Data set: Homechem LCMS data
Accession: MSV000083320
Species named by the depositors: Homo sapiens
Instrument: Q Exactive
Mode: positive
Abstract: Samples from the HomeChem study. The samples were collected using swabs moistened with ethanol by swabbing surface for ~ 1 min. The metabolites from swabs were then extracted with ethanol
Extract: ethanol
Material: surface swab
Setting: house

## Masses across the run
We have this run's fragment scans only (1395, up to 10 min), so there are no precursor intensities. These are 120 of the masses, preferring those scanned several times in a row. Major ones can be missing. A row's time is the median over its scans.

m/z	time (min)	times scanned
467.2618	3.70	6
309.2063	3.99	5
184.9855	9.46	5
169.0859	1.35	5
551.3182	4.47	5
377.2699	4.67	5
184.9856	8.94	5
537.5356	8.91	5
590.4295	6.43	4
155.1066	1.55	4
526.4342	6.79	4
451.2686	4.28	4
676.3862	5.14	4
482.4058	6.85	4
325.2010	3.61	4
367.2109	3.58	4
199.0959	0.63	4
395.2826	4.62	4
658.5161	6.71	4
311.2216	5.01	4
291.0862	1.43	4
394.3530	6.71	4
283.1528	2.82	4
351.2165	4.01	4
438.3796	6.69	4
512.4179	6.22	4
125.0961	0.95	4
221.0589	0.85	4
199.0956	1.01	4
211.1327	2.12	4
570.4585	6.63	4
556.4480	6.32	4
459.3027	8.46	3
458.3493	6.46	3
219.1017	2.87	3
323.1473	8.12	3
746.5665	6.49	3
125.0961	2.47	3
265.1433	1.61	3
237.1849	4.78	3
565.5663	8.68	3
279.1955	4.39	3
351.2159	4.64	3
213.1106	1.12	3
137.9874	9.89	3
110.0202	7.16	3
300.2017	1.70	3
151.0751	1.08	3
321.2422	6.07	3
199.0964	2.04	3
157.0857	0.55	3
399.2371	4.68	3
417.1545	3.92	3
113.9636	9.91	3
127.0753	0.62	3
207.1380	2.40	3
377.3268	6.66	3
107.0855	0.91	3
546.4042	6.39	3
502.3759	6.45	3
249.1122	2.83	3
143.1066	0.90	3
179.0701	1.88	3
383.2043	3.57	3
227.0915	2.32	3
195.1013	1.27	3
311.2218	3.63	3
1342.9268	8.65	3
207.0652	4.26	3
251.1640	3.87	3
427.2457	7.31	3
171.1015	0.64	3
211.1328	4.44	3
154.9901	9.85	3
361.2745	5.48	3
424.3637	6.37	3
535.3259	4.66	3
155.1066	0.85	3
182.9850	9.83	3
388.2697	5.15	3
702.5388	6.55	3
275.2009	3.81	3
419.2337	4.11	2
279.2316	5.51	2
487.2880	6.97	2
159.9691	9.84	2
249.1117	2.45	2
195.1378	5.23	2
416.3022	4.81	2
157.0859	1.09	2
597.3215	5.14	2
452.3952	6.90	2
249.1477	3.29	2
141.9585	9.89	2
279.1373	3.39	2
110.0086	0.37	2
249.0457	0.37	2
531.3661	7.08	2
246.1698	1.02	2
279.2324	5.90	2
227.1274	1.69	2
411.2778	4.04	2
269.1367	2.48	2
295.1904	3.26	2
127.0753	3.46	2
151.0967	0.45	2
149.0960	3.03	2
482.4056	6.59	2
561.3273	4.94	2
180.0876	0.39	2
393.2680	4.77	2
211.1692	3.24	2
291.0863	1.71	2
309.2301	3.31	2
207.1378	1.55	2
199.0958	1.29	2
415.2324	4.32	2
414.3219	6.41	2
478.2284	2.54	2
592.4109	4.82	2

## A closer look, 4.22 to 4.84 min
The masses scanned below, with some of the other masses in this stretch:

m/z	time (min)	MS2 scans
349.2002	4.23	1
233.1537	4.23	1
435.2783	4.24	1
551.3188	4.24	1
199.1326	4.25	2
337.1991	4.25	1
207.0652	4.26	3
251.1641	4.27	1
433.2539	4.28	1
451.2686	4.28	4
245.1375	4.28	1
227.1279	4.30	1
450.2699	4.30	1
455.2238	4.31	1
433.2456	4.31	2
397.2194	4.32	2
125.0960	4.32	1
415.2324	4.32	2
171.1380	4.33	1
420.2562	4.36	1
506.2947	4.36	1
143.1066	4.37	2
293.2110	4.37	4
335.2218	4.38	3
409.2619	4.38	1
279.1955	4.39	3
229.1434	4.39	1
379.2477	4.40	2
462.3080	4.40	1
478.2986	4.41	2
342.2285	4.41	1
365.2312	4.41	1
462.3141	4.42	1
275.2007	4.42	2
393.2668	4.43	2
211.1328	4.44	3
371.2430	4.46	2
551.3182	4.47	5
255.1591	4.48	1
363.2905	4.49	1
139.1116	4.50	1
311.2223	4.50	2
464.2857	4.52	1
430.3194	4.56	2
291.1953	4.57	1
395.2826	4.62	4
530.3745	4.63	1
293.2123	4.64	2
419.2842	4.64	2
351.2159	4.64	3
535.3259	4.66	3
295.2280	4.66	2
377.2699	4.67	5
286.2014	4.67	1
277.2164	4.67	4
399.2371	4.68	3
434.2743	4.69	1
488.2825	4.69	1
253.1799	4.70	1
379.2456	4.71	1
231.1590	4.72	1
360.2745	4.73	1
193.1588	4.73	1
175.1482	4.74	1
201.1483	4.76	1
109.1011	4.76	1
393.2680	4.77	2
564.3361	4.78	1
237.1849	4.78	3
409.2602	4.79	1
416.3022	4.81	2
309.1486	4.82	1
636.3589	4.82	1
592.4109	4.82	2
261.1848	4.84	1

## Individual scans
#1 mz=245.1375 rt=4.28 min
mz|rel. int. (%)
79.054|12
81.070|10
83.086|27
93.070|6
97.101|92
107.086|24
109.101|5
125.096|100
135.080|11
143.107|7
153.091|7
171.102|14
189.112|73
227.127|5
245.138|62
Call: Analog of Diethyl 2-methyl-3-oxosuccinate (CCOC(=O)C(=O)C(C)C(=O)OCC); mass difference +42.0470, +C3H6. That gives C12H20O5 ([M+H]+). The link is tentative.
Annotated peaks:
245.138 C12H21O5+ (precursor)
189.112 C9H17O4+ loss of C3H4O
171.102 C9H15O3+ loss of C3H6O2
153.091 C9H13O2+ loss of C3H8O3
109.101 C8H13+ loss of C4H8O5
107.086 C8H11+ loss of C4H10O5
97.101 C7H13+ loss of C5H8O5
93.070 C7H9+ loss of C5H12O5
83.086 C6H11+ loss of C6H10O5
81.070 C6H9+ loss of C6H12O5
79.054 C6H7+ loss of C6H14O5

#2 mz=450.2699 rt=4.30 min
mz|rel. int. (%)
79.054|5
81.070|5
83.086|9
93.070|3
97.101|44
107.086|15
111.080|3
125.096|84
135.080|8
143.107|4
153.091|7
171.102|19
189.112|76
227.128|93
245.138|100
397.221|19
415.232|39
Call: Tentative composition C21H40NO9+.
Annotated peaks:
415.232 C21H35O8+ loss of H2O + NH3
397.221 C21H33O7+ loss of 2 H2O + NH3
245.138 C12H21O5+
227.128 C12H19O4+
189.112 C9H17O4+
171.102 C9H15O3+
153.091 C9H13O2+
143.107 C8H15O2+
107.086 C8H11+
97.101 C7H13+
83.086 C6H11+
81.070 C6H9+
79.054 C6H7+

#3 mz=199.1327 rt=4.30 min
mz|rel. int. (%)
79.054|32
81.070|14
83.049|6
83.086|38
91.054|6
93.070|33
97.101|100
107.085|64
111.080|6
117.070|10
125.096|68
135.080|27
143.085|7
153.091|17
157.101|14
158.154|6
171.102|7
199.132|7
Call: The ion is C11H19O3+.
Candidates for C11H20O4 [M+H-H2O]+, with the chance of each:
30% azelaic acid monoethyl ester, CCOC(=O)CCCCCCCC(=O)O
70% not listed
Annotated peaks:
199.132 C11H19O3+ (precursor)
171.102 C9H15O3+ loss of C2H4
153.091 C9H13O2+ loss of C2H6O
117.070 C9H9+
111.080 C7H11O+ loss of C4H8O2
107.085 C8H11+ loss of C3H8O3
97.101 C7H13+ loss of C4H6O3
93.070 C7H9+ loss of C4H10O3
91.054 C7H7+
83.086 C6H11+ loss of C5H8O3
83.049 C5H7O+ loss of C6H12O2
81.070 C6H9+ loss of C5H10O3
79.054 C6H7+ loss of C5H12O3

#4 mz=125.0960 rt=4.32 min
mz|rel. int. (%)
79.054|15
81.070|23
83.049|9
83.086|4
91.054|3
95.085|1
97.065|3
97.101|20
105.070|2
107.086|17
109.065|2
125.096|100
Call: The ion is C8H13O+.
Annotated peaks:
109.065 C7H9O+ loss of CH4
107.086 C8H11+ loss of H2O
97.101 C7H13+ loss of CO
97.065 C6H9O+ loss of C2H4
95.085 C7H11+ loss of CH2O
91.054 C7H7+
83.086 C6H11+ loss of C2H2O
83.049 C5H7O+ loss of C3H6
81.070 C6H9+ loss of C2H4O
79.054 C6H7+ loss of C2H6O

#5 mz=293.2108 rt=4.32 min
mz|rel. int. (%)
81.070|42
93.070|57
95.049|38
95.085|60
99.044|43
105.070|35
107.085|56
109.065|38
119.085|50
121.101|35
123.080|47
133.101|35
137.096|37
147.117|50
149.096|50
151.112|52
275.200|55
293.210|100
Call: The ion is C18H29O3+.
Annotated peaks:
293.210 C18H29O3+ (precursor)
275.200 C18H27O2+ loss of H2O
151.112 C10H15O+ loss of C8H14O2
149.096 C10H13O+ loss of C8H16O2
147.117 C11H15+ loss of C7H14O3
137.096 C9H13O+ loss of C9H16O2
133.101 C10H13+ loss of C8H16O3
119.085 C9H11+ loss of C9H18O3
109.065 C7H9O+ loss of C11H20O2
107.085 C8H11+ loss of C10H18O3
105.070 C8H9+ loss of C10H20O3
99.044 C5H7O2+ loss of C13H22O
95.085 C7H11+ loss of C11H18O3
95.049 C6H7O+ loss of C12H22O2
93.070 C7H9+
81.070 C6H9+

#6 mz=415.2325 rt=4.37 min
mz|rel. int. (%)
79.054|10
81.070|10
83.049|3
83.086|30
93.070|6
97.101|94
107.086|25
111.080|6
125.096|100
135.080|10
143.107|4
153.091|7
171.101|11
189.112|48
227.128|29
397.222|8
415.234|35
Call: The ion is C21H35O8+.
Annotated peaks:
415.234 C21H35O8+ (precursor)
397.222 C21H33O7+ loss of H2O
227.128 C12H19O4+ loss of C9H16O4
189.112 C9H17O4+
171.101 C9H15O3+
153.091 C9H13O2+
143.107 C8H15O2+
111.080 C7H11O+
107.086 C8H11+
97.101 C7H13+
93.070 C7H9+
83.086 C6H11+
81.070 C6H9+
79.054 C6H7+

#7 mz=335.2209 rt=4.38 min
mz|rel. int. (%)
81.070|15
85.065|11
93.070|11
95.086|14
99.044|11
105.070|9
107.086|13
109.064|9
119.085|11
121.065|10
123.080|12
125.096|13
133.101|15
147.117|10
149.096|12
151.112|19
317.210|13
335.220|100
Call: The ion is C20H31O4+.
Annotated peaks:
335.220 C20H31O4+ (precursor)
317.210 C20H29O3+ loss of H2O
151.112 C10H15O+ loss of C10H16O3
149.096 C10H13O+ loss of C10H18O3
147.117 C11H15+ loss of C9H16O4
133.101 C10H13+
121.065 C8H9O+
119.085 C9H11+
109.064 C7H9O+
107.086 C8H11+
105.070 C8H9+
99.044 C5H7O2+
95.086 C7H11+
93.070 C7H9+
85.065 C5H9O+
81.070 C6H9+

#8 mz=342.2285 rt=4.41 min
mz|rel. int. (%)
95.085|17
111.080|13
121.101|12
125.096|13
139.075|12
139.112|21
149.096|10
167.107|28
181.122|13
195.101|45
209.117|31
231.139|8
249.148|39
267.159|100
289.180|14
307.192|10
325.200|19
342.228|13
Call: Ion C18H32NO5+, likely [M+NH4]+ of C18H28O5; structure open.
Annotated peaks:
342.228 C18H32NO5+ (precursor)
325.200 C18H29O5+ loss of NH3
307.192 C18H27O4+ loss of H2O + NH3
289.180 C18H25O3+ loss of 2 H2O + NH3
267.159 C15H23O4+ loss of C3H9NO
249.148 C15H21O3+
231.139 C15H19O2+
209.117 C12H17O3+ loss of C6H15NO2
195.101 C11H15O3+ loss of C7H17NO2
181.122 C11H17O2+ loss of C7H15NO3
167.107 C10H15O2+ loss of C8H17NO3
149.096 C10H13O+ loss of C8H19NO4
139.112 C9H15O+
139.075 C8H11O2+
111.080 C7H11O+
95.085 C7H11+

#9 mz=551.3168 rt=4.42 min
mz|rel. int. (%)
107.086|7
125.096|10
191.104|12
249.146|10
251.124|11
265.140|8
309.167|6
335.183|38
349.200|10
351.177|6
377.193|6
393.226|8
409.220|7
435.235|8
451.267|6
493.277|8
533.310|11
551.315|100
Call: Fragments with one fitting formula: 107.086 C8H11+. Formula candidates: C28H48NaO9+, score 0.24. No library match.

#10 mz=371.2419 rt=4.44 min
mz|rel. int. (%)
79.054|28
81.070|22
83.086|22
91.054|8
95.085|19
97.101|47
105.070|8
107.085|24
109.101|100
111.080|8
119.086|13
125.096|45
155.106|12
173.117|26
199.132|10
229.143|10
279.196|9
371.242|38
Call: The ion is C20H35O6+. This ion alone may not settle the call.
Annotated peaks:
371.242 C20H35O6+ (precursor)
279.196 C17H27O3+ loss of C3H8O3
229.143 C12H21O4+ loss of C8H14O2
199.132 C11H19O3+ loss of C9H16O3
173.117 C9H17O3+ loss of C11H18O3
155.106 C9H15O2+
119.086 C9H11+
111.080 C7H11O+
109.101 C8H13+
107.085 C8H11+
105.070 C8H9+
97.101 C7H13+
95.085 C7H11+
91.054 C7H7+
83.086 C6H11+
81.070 C6H9+
79.054 C6H7+

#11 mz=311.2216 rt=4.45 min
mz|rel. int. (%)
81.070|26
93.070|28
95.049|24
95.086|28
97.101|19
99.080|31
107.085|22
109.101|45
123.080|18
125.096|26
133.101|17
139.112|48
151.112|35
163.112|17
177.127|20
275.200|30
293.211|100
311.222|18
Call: The ion is C18H31O4+. Class: Fatty Acyls.
Annotated peaks:
311.222 C18H31O4+ (precursor)
293.211 C18H29O3+ loss of H2O
275.200 C18H27O2+ loss of 2 H2O
177.127 C12H17O+ loss of C6H14O3
163.112 C11H15O+ loss of C7H16O3
151.112 C10H15O+ loss of C8H16O3
139.112 C9H15O+ loss of C9H16O3
133.101 C10H13+ loss of C8H18O4
109.101 C8H13+
107.085 C8H11+
99.080 C6H11O+
97.101 C7H13+
95.086 C7H11+
95.049 C6H7O+
93.070 C7H9+
81.070 C6H9+

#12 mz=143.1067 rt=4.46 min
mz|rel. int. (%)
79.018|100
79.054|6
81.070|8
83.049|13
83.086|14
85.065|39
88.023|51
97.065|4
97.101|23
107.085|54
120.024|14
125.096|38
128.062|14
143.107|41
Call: Ion C8H15O2+, likely [M+H]+ of C8H14O2; structure open.
Candidates for C8H14O2 [M+H]+, with the chance of each:
8% octane-2,7-dione, CC(=O)CCCCC(C)=O
4% 3-methylheptane-2,6-dione, CC(=O)CCC(C)C(C)=O
3% 2-methyl-6-oxoheptanal, CC(=O)CCCC(C)C=O
85% not listed
Annotated peaks:
143.107 C8H15O2+ (precursor)
107.085 C8H11+ loss of 2 H2O
97.101 C7H13+ loss of CH2O2
97.065 C6H9O+ loss of C2H6O
85.065 C5H9O+ loss of C3H6O
83.086 C6H11+ loss of C2H4O2
83.049 C5H7O+ loss of C3H8O
81.070 C6H9+ loss of C2H6O2
79.054 C6H7+

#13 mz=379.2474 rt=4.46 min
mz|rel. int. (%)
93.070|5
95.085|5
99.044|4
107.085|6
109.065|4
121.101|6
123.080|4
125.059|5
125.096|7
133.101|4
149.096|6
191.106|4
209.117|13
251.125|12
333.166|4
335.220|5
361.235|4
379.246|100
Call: Ion C22H35O5+, likely [M+H]+ of C22H34O5; structure open.
Annotated peaks:
379.246 C22H35O5+ (precursor)
209.117 C12H17O3+ loss of C10H18O2
191.106 C12H15O2+ loss of C10H20O3
149.096 C10H13O+
133.101 C10H13+
125.059 C7H9O2+
109.065 C7H9O+
107.085 C8H11+
99.044 C5H7O2+
95.085 C7H11+
93.070 C7H9+

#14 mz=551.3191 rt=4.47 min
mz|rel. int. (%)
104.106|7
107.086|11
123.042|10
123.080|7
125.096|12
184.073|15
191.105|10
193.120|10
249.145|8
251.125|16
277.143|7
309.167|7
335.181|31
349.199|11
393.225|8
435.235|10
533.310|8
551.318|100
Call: Mass differences fit H2O to 533.310. Fragments with one fitting formula: 107.086 C8H11+, 104.106 C5H14NO+. Possible markers: 104.106 (choline). No formula scored well. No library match.

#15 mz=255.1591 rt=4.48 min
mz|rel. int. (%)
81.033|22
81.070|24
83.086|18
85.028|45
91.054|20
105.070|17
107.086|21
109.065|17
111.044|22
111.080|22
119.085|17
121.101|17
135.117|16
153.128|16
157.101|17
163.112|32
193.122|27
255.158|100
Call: The ion is C14H23O4+.
Annotated peaks:
255.158 C14H23O4+ (precursor)
193.122 C12H17O2+ loss of C2H6O2
163.112 C11H15O+ loss of C3H8O3
157.101 C12H13+
153.128 C10H17O+ loss of C4H6O3
135.117 C10H15+ loss of C4H8O4
119.085 C9H11+ loss of C5H12O4
111.080 C7H11O+ loss of C7H12O3
111.044 C6H7O2+ loss of C8H16O2
109.065 C7H9O+ loss of C7H14O3
107.086 C8H11+ loss of C6H12O4
105.070 C8H9+ loss of C6H14O4
91.054 C7H7+ loss of C7H16O4
85.028 C4H5O2+ loss of C10H18O2
83.086 C6H11+ loss of C8H12O4
81.070 C6H9+ loss of C8H14O4
81.033 C5H5O+ loss of C9H18O3

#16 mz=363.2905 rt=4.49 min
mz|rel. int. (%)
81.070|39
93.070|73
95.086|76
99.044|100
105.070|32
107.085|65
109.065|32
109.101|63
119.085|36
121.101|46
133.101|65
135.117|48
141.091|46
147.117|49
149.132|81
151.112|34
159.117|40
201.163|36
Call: Tentative composition C23H39O3+.
Annotated peaks:
201.163 C15H21+ loss of C8H18O3
159.117 C12H15+
151.112 C10H15O+
149.132 C11H17+
147.117 C11H15+
141.091 C8H13O2+
135.117 C10H15+
133.101 C10H13+
119.085 C9H11+
109.101 C8H13+
109.065 C7H9O+
107.085 C8H11+
105.070 C8H9+
99.044 C5H7O2+
95.086 C7H11+
93.070 C7H9+
81.070 C6H9+

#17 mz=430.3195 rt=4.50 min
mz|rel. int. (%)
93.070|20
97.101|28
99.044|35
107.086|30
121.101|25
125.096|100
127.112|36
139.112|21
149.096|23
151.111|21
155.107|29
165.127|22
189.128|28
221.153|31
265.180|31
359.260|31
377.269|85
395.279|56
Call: Fragments with one fitting formula: 165.127 C11H17O+, 155.107 C9H15O2+, 151.111 C10H15O+, 149.096 C10H13O+, 139.112 C9H15O+, 127.112 C8H15O+, 107.086 C8H11+, 99.044 C5H7O2+, 97.101 C7H13+, 93.070 C7H9+. No formula scored well. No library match.

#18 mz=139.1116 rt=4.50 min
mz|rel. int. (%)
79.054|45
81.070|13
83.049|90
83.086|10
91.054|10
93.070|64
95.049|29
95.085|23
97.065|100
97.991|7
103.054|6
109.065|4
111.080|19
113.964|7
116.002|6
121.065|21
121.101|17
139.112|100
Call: The ion is C9H15O+.
Annotated peaks:
139.112 C9H15O+ (precursor)
111.080 C7H11O+ loss of C2H4
97.065 C6H9O+ loss of C3H6
95.085 C7H11+ loss of C2H4O
95.049 C6H7O+ loss of C3H8
93.070 C7H9+ loss of C2H6O
91.054 C7H7+
83.086 C6H11+ loss of C3H4O
83.049 C5H7O+ loss of C4H8
81.070 C6H9+ loss of C3H6O
79.054 C6H7+ loss of C3H8O

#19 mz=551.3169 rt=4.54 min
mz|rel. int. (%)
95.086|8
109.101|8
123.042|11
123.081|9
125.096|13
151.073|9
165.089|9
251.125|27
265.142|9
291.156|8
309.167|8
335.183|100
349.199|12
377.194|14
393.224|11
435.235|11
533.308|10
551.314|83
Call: Fragments with one fitting formula: 109.101 C8H13+, 95.086 C7H11+. Formula candidates: C28H48NaO9+, score 0.25. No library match.

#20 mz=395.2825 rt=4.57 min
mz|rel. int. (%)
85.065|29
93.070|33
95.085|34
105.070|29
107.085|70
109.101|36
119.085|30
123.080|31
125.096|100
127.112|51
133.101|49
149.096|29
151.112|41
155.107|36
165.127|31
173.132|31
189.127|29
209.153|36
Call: Formula candidates: C20H43O5S+, score 0.59. The first would be C20H42O5S as [M+H]+. Under C20H43O5S+: assigned ions: 209.153 C13H21O2+, 189.127 C13H17O+, 173.132 C13H17+, 165.127 C11H17O+, 155.107 C9H15O2+, 151.112 C10H15O+, 149.096 C10H13O+, 133.101 C10H13+, 127.112 C8H15O+, 119.085 C9H11+, 109.101 C8H13+, 107.085 C8H11+, 105.070 C8H9+, 95.085 C7H11+, 93.070 C7H9+, 85.065 C5H9O+. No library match.

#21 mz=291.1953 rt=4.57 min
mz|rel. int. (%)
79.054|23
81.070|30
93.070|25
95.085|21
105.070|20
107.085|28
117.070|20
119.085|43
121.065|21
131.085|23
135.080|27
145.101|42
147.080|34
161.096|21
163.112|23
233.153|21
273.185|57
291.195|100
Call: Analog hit: FA 18:2;O3 | [M+H-2H2O]+ | delta -2.0157 | -H2. Ion formula C18H27O3+. The formula is firmer than the structure.
Annotated peaks:
291.195 C18H27O3+ (precursor)
273.185 C18H25O2+ loss of H2O
163.112 C11H15O+ loss of C7H12O2
161.096 C11H13O+ loss of C7H14O2
147.080 C10H11O+ loss of C8H16O2
145.101 C11H13+ loss of C7H14O3
131.085 C10H11+ loss of C8H16O3
121.065 C8H9O+ loss of C10H18O2
119.085 C9H11+ loss of C9H16O3
117.070 C9H9+ loss of C9H18O3
107.085 C8H11+ loss of C10H16O3
105.070 C8H9+ loss of C10H18O3
95.085 C7H11+ loss of C11H16O3
93.070 C7H9+ loss of C11H18O3
81.070 C6H9+
79.054 C6H7+

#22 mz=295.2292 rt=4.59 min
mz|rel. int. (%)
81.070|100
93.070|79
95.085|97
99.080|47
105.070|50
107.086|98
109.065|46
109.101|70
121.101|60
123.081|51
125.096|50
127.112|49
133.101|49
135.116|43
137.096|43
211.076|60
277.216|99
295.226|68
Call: Tentative composition C18H31O3+.
Annotated peaks:
295.226 C18H31O3+ (precursor)
277.216 C18H29O2+ loss of H2O
137.096 C9H13O+ loss of C9H18O2
135.116 C10H15+ loss of C8H16O3
133.101 C10H13+ loss of C8H18O3
127.112 C8H15O+ loss of C10H16O2
109.101 C8H13+ loss of C10H18O3
109.065 C7H9O+ loss of C11H22O2
107.086 C8H11+ loss of C10H20O3
105.070 C8H9+ loss of C10H22O3
99.080 C6H11O+ loss of C12H20O2
95.085 C7H11+
93.070 C7H9+
81.070 C6H9+

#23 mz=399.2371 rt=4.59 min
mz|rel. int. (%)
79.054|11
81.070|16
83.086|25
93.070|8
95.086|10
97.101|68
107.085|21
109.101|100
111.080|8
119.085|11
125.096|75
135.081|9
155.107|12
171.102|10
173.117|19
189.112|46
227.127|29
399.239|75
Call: Ion C21H35O7+, likely [M+H]+ of C21H34O7; structure open.
Annotated peaks:
399.239 C21H35O7+ (precursor)
227.127 C12H19O4+ loss of C9H16O3
189.112 C9H17O4+
173.117 C9H17O3+
171.102 C9H15O3+
155.107 C9H15O2+
119.085 C9H11+
111.080 C7H11O+
109.101 C8H13+
107.085 C8H11+
97.101 C7H13+
95.086 C7H11+
93.070 C7H9+
83.086 C6H11+
81.070 C6H9+
79.054 C6H7+

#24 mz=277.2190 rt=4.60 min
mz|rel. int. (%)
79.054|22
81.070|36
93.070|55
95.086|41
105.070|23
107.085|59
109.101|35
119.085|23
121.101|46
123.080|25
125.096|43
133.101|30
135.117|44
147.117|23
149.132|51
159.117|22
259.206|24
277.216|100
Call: Tentative composition C18H29O2+.
Annotated peaks:
277.216 C18H29O2+ (precursor)
259.206 C18H27O+ loss of H2O
159.117 C12H15+ loss of C6H14O2
149.132 C11H17+ loss of C7H12O2
147.117 C11H15+ loss of C7H14O2
135.117 C10H15+ loss of C8H14O2
133.101 C10H13+ loss of C8H16O2
119.085 C9H11+ loss of C9H18O2
109.101 C8H13+ loss of C10H16O2
107.085 C8H11+ loss of C10H18O2
105.070 C8H9+ loss of C10H20O2
95.086 C7H11+ loss of C11H18O2
93.070 C7H9+ loss of C11H20O2
81.070 C6H9+ loss of C12H20O2
79.054 C6H7+ loss of C12H22O2

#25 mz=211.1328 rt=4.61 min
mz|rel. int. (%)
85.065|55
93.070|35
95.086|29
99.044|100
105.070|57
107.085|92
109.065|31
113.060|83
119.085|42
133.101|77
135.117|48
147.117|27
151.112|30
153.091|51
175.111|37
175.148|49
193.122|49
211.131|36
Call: The ion is C12H19O3+.
Annotated peaks:
211.131 C12H19O3+ (precursor)
193.122 C12H17O2+ loss of H2O
175.111 C12H15O+ loss of 2 H2O
153.091 C9H13O2+ loss of C3H6O
151.112 C10H15O+ loss of C2H4O2
147.117 C11H15+ loss of CH2O2 + H2O
135.117 C10H15+ loss of C2H4O3
133.101 C10H13+ loss of C2H6O3
119.085 C9H11+ loss of C3H8O3
113.060 C6H9O2+ loss of C6H10O
109.065 C7H9O+ loss of C5H10O2
107.085 C8H11+ loss of C4H8O3
105.070 C8H9+ loss of C4H10O3
99.044 C5H7O2+ loss of C7H12O
95.086 C7H11+ loss of C5H8O3
93.070 C7H9+ loss of C5H10O3
85.065 C5H9O+ loss of C7H10O2

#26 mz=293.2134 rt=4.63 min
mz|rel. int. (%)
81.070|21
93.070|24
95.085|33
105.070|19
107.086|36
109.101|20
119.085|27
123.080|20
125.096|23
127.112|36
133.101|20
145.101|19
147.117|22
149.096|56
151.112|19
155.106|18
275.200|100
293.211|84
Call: Fragments with one fitting formula: 93.070 C7H9+, 81.070 C6H9+. No formula scored well. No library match.

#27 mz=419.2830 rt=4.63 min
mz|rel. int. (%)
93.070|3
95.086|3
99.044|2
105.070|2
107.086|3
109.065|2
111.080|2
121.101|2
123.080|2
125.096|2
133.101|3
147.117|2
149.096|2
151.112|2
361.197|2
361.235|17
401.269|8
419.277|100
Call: Fragments with one fitting formula: 151.112 C10H15O+, 149.096 C10H13O+, 147.117 C11H15+, 133.101 C10H13+, 111.080 C7H11O+, 109.065 C7H9O+, 107.086 C8H11+, 105.070 C8H9+, 99.044 C5H7O2+, 95.086 C7H11+, 93.070 C7H9+. No formula scored well. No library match.

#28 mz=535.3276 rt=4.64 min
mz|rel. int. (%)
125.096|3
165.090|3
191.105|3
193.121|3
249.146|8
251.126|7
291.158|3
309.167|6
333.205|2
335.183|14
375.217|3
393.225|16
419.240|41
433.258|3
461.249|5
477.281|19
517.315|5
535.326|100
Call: Mass differences fit H2O to 517.315. No formula scored well. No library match.

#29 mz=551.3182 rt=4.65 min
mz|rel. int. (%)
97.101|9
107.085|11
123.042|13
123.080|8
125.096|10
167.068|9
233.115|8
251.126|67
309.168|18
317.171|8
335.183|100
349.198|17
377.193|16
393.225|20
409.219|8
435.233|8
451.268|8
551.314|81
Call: Fragments with one fitting formula: 107.085 C8H11+, 97.101 C7H13+. Formula candidates: C28H48NaO9+, score 0.23. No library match.

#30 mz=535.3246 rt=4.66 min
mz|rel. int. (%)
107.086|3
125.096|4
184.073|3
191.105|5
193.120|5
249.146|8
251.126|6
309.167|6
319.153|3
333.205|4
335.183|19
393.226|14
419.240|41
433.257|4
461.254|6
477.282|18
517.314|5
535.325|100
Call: Tentative composition C30H47O8+. A better scan would help confirm this.

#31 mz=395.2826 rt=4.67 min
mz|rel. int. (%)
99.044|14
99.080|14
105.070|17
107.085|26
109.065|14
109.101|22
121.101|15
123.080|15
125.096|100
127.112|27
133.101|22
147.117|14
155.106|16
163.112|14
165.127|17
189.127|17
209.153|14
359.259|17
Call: Fragments with one fitting formula: 165.127 C11H17O+, 163.112 C11H15O+, 147.117 C11H15+, 133.101 C10H13+, 127.112 C8H15O+, 109.101 C8H13+, 109.065 C7H9O+, 107.085 C8H11+, 105.070 C8H9+, 99.080 C6H11O+, 99.044 C5H7O2+. Formula candidates: C20H43O5S+, score 0.21. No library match.

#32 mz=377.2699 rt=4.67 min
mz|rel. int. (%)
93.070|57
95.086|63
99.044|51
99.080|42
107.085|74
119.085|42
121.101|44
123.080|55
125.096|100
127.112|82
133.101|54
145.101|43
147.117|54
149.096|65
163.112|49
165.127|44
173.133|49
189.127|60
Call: Tentative composition C23H37O4+. A better scan would help confirm this.
Annotated peaks:
189.127 C13H17O+ loss of C10H20O3
173.133 C13H17+
165.127 C11H17O+
163.112 C11H15O+
149.096 C10H13O+
147.117 C11H15+
145.101 C11H13+
133.101 C10H13+
127.112 C8H15O+
119.085 C9H11+
107.085 C8H11+
99.080 C6H11O+
99.044 C5H7O2+
95.086 C7H11+
93.070 C7H9+

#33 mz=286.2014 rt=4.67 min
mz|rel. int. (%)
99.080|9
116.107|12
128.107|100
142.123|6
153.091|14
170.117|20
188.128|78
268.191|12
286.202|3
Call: The ion is C15H28NO4+.
Annotated peaks:
286.202 C15H28NO4+ (precursor)
268.191 C15H26NO3+ loss of H2O
188.128 C9H18NO3+ loss of C6H10O
170.117 C9H16NO2+ loss of C6H12O2
153.091 C9H13O2+ loss of C6H15NO2
142.123 C8H16NO+ loss of C7H12O3
128.107 C7H14NO+ loss of C8H14O3
116.107 C6H14NO+ loss of C9H14O3
99.080 C6H11O+ loss of C9H17NO3

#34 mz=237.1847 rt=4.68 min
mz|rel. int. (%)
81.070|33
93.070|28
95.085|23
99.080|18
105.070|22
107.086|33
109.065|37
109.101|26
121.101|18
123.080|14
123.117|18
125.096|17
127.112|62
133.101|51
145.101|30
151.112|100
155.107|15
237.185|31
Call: The ion is C15H25O2+.
Annotated peaks:
237.185 C15H25O2+ (precursor)
155.107 C9H15O2+ loss of C6H10
151.112 C10H15O+ loss of C5H10O
133.101 C10H13+ loss of C5H12O2
127.112 C8H15O+ loss of C7H10O
123.117 C9H15+ loss of C6H10O2
109.101 C8H13+ loss of C7H12O2
109.065 C7H9O+ loss of C8H16O
107.086 C8H11+ loss of C7H14O2
105.070 C8H9+ loss of C7H16O2
99.080 C6H11O+ loss of C9H14O
95.085 C7H11+ loss of C8H14O2
93.070 C7H9+ loss of C8H16O2
81.070 C6H9+ loss of C9H16O2

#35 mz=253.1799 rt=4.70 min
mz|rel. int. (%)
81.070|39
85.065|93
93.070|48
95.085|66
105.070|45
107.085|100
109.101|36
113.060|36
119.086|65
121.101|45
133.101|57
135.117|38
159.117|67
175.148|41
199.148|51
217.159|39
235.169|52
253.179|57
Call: Ion C15H25O3+, likely [M+H]+ of C15H24O3; structure open.
Annotated peaks:
253.179 C15H25O3+ (precursor)
235.169 C15H23O2+ loss of H2O
217.159 C15H21O+ loss of 2 H2O
199.148 C15H19+ loss of 3 H2O
175.148 C13H19+ loss of C2H6O3
159.117 C12H15+
135.117 C10H15+ loss of C5H10O3
133.101 C10H13+ loss of C5H12O3
119.086 C9H11+ loss of C6H14O3
113.060 C6H9O2+ loss of C9H16O
109.101 C8H13+ loss of C7H12O3
107.085 C8H11+ loss of C7H14O3
105.070 C8H9+ loss of C7H16O3
95.085 C7H11+ loss of C8H14O3
93.070 C7H9+ loss of C8H16O3
85.065 C5H9O+ loss of C10H16O2
81.070 C6H9+ loss of C9H16O3

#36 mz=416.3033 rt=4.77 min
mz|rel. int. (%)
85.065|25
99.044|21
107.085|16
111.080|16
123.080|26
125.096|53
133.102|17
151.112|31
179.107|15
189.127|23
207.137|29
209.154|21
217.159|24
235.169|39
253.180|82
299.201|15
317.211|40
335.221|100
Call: Fragments with one fitting formula: 151.112 C10H15O+, 133.102 C10H13+, 111.080 C7H11O+, 107.085 C8H11+, 99.044 C5H7O2+, 85.065 C5H9O+. No formula scored well. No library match.

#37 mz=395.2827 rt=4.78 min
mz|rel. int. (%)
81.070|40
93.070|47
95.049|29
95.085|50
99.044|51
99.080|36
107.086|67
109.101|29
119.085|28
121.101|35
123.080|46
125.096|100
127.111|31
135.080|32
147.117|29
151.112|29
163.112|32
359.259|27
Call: Fragments with one fitting formula: 163.112 C11H15O+, 151.112 C10H15O+, 147.117 C11H15+, 127.111 C8H15O+, 119.085 C9H11+, 109.101 C8H13+, 107.086 C8H11+, 99.080 C6H11O+, 99.044 C5H7O2+, 95.085 C7H11+, 95.049 C6H7O+, 93.070 C7H9+, 81.070 C6H9+. Formula candidates: C20H43O5S+, score 0.22. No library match.

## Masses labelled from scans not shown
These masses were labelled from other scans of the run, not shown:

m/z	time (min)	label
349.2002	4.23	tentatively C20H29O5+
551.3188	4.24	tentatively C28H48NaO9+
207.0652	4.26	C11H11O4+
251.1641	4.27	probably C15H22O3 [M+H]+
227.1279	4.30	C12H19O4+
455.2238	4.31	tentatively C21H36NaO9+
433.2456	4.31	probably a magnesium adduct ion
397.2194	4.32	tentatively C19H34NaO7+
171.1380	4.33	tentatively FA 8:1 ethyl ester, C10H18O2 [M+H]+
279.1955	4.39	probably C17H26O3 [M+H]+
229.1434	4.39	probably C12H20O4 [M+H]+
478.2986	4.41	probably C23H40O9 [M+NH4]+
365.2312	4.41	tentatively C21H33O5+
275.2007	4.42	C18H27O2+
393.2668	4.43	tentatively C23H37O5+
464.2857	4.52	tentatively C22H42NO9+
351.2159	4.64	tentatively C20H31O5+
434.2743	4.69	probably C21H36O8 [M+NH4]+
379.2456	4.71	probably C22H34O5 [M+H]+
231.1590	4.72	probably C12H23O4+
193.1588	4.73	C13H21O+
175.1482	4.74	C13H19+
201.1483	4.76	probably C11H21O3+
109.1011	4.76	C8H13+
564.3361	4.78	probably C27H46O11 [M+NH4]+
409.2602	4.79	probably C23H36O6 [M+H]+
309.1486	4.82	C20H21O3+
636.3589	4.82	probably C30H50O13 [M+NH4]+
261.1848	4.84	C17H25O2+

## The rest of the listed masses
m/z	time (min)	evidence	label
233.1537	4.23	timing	probably [M+H-H2O]+ of the molecule that gives 251.1641 (C15H22O3)
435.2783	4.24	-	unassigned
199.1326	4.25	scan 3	C11H19O3+
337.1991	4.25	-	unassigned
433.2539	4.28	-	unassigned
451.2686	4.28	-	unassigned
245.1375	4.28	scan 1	probably C12H20O5 [M+H]+
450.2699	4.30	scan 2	tentatively C21H40NO9+
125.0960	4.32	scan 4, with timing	probably [M+H-H2O]+ of the molecule that gives 143.1066 (C8H14O2)
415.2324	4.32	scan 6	C21H35O8+
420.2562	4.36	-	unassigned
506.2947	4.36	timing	probably [2M+NH4]+ of the molecule that gives 245.1375 (C12H20O5)
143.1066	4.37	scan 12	probably C8H14O2 [M+H]+
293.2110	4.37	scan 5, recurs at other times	C18H29O3+ (perhaps background, or a peak's tail)
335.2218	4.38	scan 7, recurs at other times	C20H31O4+ (perhaps background, or a peak's tail)
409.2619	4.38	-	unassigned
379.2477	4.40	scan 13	probably C22H34O5 [M+H]+
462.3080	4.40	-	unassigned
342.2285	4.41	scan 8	probably C18H28O5 [M+NH4]+
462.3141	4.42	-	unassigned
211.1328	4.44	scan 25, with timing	probably [M+H-H2O]+ of the molecule that gives 229.1434 (C12H20O4)
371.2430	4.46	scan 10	probably C20H35O6+
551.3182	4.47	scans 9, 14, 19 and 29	unassigned
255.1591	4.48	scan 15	C14H23O4+
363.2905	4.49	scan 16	tentatively C23H39O3+
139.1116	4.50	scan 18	C9H15O+
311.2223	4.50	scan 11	C18H31O4+
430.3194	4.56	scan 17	unassigned
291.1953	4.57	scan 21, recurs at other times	C18H27O3+ (perhaps background, or a peak's tail)
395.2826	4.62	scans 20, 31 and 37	unassigned
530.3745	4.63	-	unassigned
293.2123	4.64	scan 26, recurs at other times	unassigned (perhaps background, or a peak's tail)
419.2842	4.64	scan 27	unassigned
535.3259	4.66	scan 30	tentatively C30H47O8+
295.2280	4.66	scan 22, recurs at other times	tentatively C18H31O3+ (perhaps background, or a peak's tail)
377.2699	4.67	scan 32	tentatively C23H37O4+
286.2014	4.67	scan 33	C15H28NO4+
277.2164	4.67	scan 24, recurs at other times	tentatively C18H29O2+ (perhaps background, or a peak's tail)
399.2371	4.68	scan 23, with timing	probably [M+H-H2O]+ of the molecule that gives 434.2743 (C21H36O8)
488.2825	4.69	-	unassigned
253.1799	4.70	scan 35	probably C15H24O3 [M+H]+
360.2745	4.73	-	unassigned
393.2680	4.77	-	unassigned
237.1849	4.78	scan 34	C15H25O2+
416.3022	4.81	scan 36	unassigned
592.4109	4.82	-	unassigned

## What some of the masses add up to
- At 4.27 min, 2 masses probably come from one molecule, C15H22O3: 251.1641 [M+H]+ and 233.1537 [M+H-H2O]+.
- At 4.28 min, 2 masses probably come from one molecule, C12H20O5: 245.1375 [M+H]+ and 506.2947 [2M+NH4]+.
- At 4.37 min, 2 masses probably come from one molecule, C8H14O2: 143.1066 [M+H]+ and 125.0960 [M+H-H2O]+.
- At 4.39 min, 2 masses probably come from one molecule, C12H20O4: 229.1434 [M+H]+ and 211.1328 [M+H-H2O]+.
- At 4.69 min, 2 masses probably come from one molecule, C21H36O8: 434.2743 [M+NH4]+ and 399.2371 [M+H-H2O]+.